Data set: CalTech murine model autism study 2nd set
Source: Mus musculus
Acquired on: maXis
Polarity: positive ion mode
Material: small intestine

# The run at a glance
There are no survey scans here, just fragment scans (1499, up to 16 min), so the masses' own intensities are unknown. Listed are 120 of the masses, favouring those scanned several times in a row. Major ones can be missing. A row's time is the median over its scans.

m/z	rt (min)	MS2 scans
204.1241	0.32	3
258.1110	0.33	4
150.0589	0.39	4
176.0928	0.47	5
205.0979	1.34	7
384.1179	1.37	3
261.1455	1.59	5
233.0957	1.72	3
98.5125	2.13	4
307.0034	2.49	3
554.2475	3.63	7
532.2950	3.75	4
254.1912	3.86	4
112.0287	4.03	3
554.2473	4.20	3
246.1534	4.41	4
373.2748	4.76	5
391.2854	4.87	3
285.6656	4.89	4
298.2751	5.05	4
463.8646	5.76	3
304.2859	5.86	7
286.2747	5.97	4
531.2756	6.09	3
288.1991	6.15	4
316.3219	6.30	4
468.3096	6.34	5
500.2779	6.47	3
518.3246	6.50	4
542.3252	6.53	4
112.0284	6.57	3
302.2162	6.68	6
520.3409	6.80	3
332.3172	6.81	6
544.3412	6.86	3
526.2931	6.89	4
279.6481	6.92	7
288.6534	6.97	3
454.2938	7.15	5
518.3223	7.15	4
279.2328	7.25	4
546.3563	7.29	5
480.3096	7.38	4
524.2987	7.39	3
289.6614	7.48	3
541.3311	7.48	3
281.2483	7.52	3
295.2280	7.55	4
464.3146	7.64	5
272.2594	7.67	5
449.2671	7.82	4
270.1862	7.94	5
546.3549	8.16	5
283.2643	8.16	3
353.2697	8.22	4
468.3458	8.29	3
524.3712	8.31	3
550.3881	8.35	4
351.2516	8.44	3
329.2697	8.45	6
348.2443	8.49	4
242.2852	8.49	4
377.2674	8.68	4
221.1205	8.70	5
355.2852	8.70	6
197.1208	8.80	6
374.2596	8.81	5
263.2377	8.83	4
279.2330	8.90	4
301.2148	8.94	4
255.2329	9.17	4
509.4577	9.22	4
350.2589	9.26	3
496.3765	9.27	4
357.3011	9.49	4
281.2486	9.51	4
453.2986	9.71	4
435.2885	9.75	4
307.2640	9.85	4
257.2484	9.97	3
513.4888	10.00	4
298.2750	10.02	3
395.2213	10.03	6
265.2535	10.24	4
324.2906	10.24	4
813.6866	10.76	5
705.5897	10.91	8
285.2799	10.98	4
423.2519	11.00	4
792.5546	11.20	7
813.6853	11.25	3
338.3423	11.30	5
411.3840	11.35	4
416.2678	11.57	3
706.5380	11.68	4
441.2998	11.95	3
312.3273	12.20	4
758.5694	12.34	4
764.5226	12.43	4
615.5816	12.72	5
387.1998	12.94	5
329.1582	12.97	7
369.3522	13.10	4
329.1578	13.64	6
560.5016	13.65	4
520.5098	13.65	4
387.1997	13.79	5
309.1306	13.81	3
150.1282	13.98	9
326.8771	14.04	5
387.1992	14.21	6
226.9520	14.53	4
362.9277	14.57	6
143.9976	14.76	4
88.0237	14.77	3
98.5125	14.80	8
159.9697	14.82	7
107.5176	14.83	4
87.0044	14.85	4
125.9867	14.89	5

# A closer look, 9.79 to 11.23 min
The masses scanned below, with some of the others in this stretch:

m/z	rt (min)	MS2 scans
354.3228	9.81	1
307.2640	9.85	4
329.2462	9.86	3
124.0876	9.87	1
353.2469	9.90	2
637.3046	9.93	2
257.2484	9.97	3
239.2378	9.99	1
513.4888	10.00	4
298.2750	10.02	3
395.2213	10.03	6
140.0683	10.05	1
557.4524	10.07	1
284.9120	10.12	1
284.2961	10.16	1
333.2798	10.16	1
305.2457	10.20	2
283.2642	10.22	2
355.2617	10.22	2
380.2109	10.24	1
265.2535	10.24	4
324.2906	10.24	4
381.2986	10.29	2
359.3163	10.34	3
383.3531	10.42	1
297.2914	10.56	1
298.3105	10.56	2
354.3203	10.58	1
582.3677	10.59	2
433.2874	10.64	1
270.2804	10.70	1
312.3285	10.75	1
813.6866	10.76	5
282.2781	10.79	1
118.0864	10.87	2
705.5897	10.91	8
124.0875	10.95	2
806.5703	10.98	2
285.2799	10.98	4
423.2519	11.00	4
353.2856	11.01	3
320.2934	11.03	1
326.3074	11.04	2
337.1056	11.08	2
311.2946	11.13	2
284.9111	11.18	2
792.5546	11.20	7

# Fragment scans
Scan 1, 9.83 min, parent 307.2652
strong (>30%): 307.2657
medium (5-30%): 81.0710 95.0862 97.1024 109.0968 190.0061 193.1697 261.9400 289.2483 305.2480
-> Fragments with one fitting formula: 95.0862 C7H11+.

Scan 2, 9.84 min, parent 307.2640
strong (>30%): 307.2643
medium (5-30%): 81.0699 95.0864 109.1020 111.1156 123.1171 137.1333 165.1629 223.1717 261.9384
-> A weak lead: FA 20:3, C20H34O2, [M+H]+.

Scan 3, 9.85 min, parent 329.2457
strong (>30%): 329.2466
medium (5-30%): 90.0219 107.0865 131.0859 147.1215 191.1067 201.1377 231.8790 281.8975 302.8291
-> Elutes with scan 2, and together they fit one molecule, C20H34O2, as [M+H]+ there and [M+Na]+ here. So this ion is probably C20H34NaO2+.

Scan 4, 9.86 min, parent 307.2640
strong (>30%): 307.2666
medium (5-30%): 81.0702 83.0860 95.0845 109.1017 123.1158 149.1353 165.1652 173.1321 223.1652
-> Fragments with one fitting formula: 109.1017 C8H13+, 83.0860 C6H11+, 81.0702 C6H9+.

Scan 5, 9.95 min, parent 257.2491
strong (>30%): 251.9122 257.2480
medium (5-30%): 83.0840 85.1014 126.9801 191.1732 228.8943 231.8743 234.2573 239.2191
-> Composition C16H33O2+; not identified further. A better scan would help confirm this.

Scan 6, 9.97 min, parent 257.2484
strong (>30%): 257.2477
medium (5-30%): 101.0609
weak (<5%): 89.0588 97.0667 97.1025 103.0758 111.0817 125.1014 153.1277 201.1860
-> Ion formula probably C16H33O2+. May be an in-source fragment.

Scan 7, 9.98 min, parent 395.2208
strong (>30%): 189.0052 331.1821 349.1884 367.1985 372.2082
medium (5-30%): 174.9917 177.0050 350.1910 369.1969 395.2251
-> Likely iron adduct ion: FeC17H38N3O2Na+. Estimated probability 0.70.

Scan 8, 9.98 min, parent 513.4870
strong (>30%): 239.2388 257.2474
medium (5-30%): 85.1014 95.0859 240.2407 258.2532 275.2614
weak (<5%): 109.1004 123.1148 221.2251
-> Ion formula probably C32H65O4+. A better scan would help confirm this.

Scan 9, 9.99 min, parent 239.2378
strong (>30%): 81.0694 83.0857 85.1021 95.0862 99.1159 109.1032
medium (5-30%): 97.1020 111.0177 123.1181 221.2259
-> Precursor loses H2O to 221.2259. Ranked ion formulas (unconfirmed): C16H31O+ 0.95. Assuming C16H31O+: peaks explained: 221.2259 C16H29+, 123.1181 C9H15+, 97.1020 C7H13+, 95.0862 C7H11+, 85.1021 C6H13+, 83.0857 C6H11+, 81.0694 C6H9+.

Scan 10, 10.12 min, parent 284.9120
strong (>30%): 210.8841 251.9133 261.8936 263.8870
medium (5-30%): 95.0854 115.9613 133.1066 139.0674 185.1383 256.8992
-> Likely inorganic or metal-containing ion. Estimated probability 0.65.

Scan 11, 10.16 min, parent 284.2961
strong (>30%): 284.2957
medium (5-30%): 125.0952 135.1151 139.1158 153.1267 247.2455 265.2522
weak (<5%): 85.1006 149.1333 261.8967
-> Ion formula probably C18H38NO+.

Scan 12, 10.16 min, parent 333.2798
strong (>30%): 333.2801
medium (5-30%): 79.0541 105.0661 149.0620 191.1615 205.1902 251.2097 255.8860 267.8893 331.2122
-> Ion formula probably C22H37O2+.

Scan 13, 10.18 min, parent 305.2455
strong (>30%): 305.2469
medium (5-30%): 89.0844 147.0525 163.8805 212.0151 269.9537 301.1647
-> Composition C18H34NaO2+; not identified further. This ion alone may not settle the call.

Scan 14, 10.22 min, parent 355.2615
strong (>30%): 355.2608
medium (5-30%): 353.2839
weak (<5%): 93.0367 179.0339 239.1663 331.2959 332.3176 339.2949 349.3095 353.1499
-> Composition C22H36NaO2+; not identified further. This ion alone may not settle the call.

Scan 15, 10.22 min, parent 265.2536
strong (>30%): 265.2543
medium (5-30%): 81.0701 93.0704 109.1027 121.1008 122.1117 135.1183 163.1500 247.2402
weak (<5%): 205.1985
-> Composition C18H33O+; not identified further.

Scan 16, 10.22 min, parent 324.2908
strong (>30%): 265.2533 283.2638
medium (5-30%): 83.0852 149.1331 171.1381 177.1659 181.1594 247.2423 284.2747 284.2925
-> Ion formula probably C20H38NO2+. Estimated probability 0.64.
Peaks:
- m/z 83.0852 C6H11+
- m/z 149.1331 C11H17+
- m/z 171.1381 C10H19O2+
- m/z 181.1594 C12H21O+
- m/z 247.2423 C18H31+ (loss of C2H7NO2)
- m/z 265.2533 C18H33O+ (loss of C2H5NO)
- m/z 283.2638 C18H35O2+ (loss of C2H3N)

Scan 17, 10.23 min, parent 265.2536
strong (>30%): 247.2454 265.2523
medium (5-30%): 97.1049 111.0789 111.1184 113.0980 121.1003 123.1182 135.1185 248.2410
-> Composition C18H33O+; not identified further.

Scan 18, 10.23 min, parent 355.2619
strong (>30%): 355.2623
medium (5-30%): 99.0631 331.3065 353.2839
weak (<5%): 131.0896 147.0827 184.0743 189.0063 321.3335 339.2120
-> Composition C22H36NaO2+; not identified further. This ion alone may not settle the call.

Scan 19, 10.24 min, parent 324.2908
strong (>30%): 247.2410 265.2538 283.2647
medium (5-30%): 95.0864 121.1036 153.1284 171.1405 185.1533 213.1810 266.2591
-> Composition C20H38NO2+; not identified further. A better scan would help confirm this. Estimated probability 0.90.
Peaks:
- m/z 95.0864 C7H11+
- m/z 153.1284 C10H17O+
- m/z 185.1533 C11H21O2+
- m/z 265.2538 C18H33O+ (loss of C2H5NO)
- m/z 283.2647 C18H35O2+ (loss of C2H3N)

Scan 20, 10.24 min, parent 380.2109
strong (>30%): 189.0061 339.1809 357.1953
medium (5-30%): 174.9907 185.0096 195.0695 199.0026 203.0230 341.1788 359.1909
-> Likely metal adduct ion. Estimated probability 0.67.

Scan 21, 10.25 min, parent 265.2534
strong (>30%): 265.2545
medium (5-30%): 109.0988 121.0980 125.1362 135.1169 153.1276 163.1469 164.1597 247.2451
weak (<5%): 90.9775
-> Composition C18H33O+; not identified further.

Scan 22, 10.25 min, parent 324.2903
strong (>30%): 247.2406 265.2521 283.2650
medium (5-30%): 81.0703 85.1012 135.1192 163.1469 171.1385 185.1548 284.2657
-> Composition C20H38NO2+; not identified further. A better scan would help confirm this. Estimated probability 0.90.
Peaks:
- m/z 81.0703 C6H9+
- m/z 85.1012 C6H13+
- m/z 171.1385 C10H19O2+
- m/z 185.1548 C11H21O2+
- m/z 265.2521 C18H33O+ (loss of C2H5NO)
- m/z 283.2650 C18H35O2+ (loss of C2H3N)

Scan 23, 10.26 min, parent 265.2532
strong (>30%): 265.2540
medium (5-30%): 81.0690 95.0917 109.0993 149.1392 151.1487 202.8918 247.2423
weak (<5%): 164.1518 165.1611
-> C18H33O+; most likely C18H34O2 as [M+H-H2O]+. No structure assigned.

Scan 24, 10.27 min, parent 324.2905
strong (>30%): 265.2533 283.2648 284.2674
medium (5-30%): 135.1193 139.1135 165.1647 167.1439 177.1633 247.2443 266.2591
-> Composition C20H38NO2+; not identified further.

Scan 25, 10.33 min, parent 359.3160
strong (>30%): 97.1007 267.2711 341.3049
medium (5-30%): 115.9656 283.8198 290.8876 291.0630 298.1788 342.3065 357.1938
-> Composition C21H43O4+; not identified further. Some main peaks are unassigned, so the spectrum may be mixed.

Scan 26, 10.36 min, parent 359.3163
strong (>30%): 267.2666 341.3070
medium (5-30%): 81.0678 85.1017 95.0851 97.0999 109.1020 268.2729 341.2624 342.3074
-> Probably MG 18:0, C21H42O4, as [M+H]+. A better scan would help confirm this. Estimated probability 0.70.
Peaks:
- m/z 85.1017 C6H13+
- m/z 95.0851 C7H11+
- m/z 109.1020 C8H13+
- m/z 341.3070 C21H41O3+ (loss of H2O)

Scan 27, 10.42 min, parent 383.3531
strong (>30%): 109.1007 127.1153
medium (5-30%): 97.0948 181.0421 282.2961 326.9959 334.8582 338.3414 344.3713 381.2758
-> Ion formula probably C24H47O3+. Some main peaks are unassigned, so the spectrum may be mixed.

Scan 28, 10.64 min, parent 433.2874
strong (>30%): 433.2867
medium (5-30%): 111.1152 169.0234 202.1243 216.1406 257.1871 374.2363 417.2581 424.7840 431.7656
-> Ion formula probably C28H37N2O2+. A better scan would help confirm this.

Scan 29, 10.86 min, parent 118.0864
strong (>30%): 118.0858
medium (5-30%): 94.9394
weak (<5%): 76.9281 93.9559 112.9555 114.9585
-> Ion formula probably C5H12NO2+.

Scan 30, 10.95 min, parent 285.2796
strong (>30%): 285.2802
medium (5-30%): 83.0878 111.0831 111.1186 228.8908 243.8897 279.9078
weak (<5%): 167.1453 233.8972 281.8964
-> Ion formula probably C18H37O2+.

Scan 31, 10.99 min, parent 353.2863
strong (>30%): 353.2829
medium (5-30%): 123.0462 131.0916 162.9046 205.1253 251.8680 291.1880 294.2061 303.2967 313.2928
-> No confident match or formula.

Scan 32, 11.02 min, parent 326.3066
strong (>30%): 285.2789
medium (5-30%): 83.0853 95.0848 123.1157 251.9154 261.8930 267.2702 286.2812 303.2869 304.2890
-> Composition C20H40NO2+; not identified further. A better scan would help confirm this. Estimated probability 0.97.
Peaks:
- m/z 83.0853 C6H11+
- m/z 95.0848 C7H11+
- m/z 285.2789 C18H37O2+ (loss of C2H3N)

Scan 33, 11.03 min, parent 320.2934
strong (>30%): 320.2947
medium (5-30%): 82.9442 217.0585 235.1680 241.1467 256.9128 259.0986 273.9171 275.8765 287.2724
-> Composition C19H39NNaO+; not identified further. This ion alone may not settle the call.

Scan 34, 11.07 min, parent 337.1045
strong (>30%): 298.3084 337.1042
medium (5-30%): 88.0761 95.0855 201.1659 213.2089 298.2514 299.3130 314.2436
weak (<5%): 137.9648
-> Fragments with one fitting formula: 95.0855 C7H11+, 88.0761 C4H10NO+.

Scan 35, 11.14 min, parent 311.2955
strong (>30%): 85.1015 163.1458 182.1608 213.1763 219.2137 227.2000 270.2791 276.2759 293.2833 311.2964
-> Composition C20H39O2+; not identified further. Some main peaks are unassigned, so the spectrum may be mixed.

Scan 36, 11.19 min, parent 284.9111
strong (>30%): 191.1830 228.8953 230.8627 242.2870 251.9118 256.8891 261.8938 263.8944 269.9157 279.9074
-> Likely inorganic or metal-containing ion. Estimated probability 0.65.

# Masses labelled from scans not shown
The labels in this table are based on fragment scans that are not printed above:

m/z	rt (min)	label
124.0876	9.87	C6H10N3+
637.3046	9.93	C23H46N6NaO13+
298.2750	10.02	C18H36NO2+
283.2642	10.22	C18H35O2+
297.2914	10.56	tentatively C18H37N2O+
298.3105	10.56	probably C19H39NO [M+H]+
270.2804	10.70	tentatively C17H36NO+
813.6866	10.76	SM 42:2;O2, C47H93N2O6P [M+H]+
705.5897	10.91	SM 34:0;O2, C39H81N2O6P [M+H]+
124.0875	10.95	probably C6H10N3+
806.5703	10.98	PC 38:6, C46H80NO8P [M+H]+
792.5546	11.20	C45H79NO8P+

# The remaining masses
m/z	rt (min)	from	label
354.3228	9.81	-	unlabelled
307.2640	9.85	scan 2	tentatively FA 20:3, C20H34O2 [M+H]+
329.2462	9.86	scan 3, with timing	probably [M+Na]+ of the molecule that gives 307.2640 (tentatively FA 20:3)
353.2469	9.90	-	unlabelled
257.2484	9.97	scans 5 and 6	probably C16H33O2+
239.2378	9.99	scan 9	unlabelled
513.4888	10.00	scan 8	tentatively C32H65O4+
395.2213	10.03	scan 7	probably an iron adduct ion
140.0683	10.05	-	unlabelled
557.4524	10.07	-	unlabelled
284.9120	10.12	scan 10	probably an inorganic or metal-containing ion
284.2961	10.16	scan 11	tentatively C18H38NO+
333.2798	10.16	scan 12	tentatively C22H37O2+
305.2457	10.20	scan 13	probably C18H34NaO2+
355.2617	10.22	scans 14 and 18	probably C22H36NaO2+
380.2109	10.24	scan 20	probably a metal adduct ion
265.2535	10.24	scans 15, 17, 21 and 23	probably C18H34O2 [M+H-H2O]+
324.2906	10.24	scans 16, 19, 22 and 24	tentatively C20H38NO2+
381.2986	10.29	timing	probably [M+Na]+ of the molecule that gives 359.3163 (likely MG 18:0)
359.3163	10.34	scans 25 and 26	likely MG 18:0, C21H42O4 [M+H]+
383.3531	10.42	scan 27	tentatively C24H47O3+ (the spectrum may be mixed)
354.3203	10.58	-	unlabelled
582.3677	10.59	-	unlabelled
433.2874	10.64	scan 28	tentatively C28H37N2O2+
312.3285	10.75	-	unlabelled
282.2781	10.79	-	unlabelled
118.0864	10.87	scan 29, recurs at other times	tentatively C5H12NO2+ (perhaps background, or a peak's tail)
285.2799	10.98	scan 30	tentatively C18H37O2+
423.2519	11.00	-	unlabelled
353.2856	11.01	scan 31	unlabelled
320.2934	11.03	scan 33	probably C19H39NNaO+
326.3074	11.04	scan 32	probably C20H40NO2+
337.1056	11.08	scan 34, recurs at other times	unlabelled (perhaps background, or a peak's tail)
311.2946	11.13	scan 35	probably C20H39O2+ (the spectrum may be mixed)
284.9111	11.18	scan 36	probably an inorganic or metal-containing ion

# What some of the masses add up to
- At 9.85 min, 2 masses probably come from one molecule, tentatively FA 20:3 (C20H34O2): 307.2640 [M+H]+ and 329.2462 [M+Na]+.
- At 10.34 min, 2 masses probably come from one molecule, likely MG 18:0 (C21H42O4): 359.3163 [M+H]+ and 381.2986 [M+Na]+.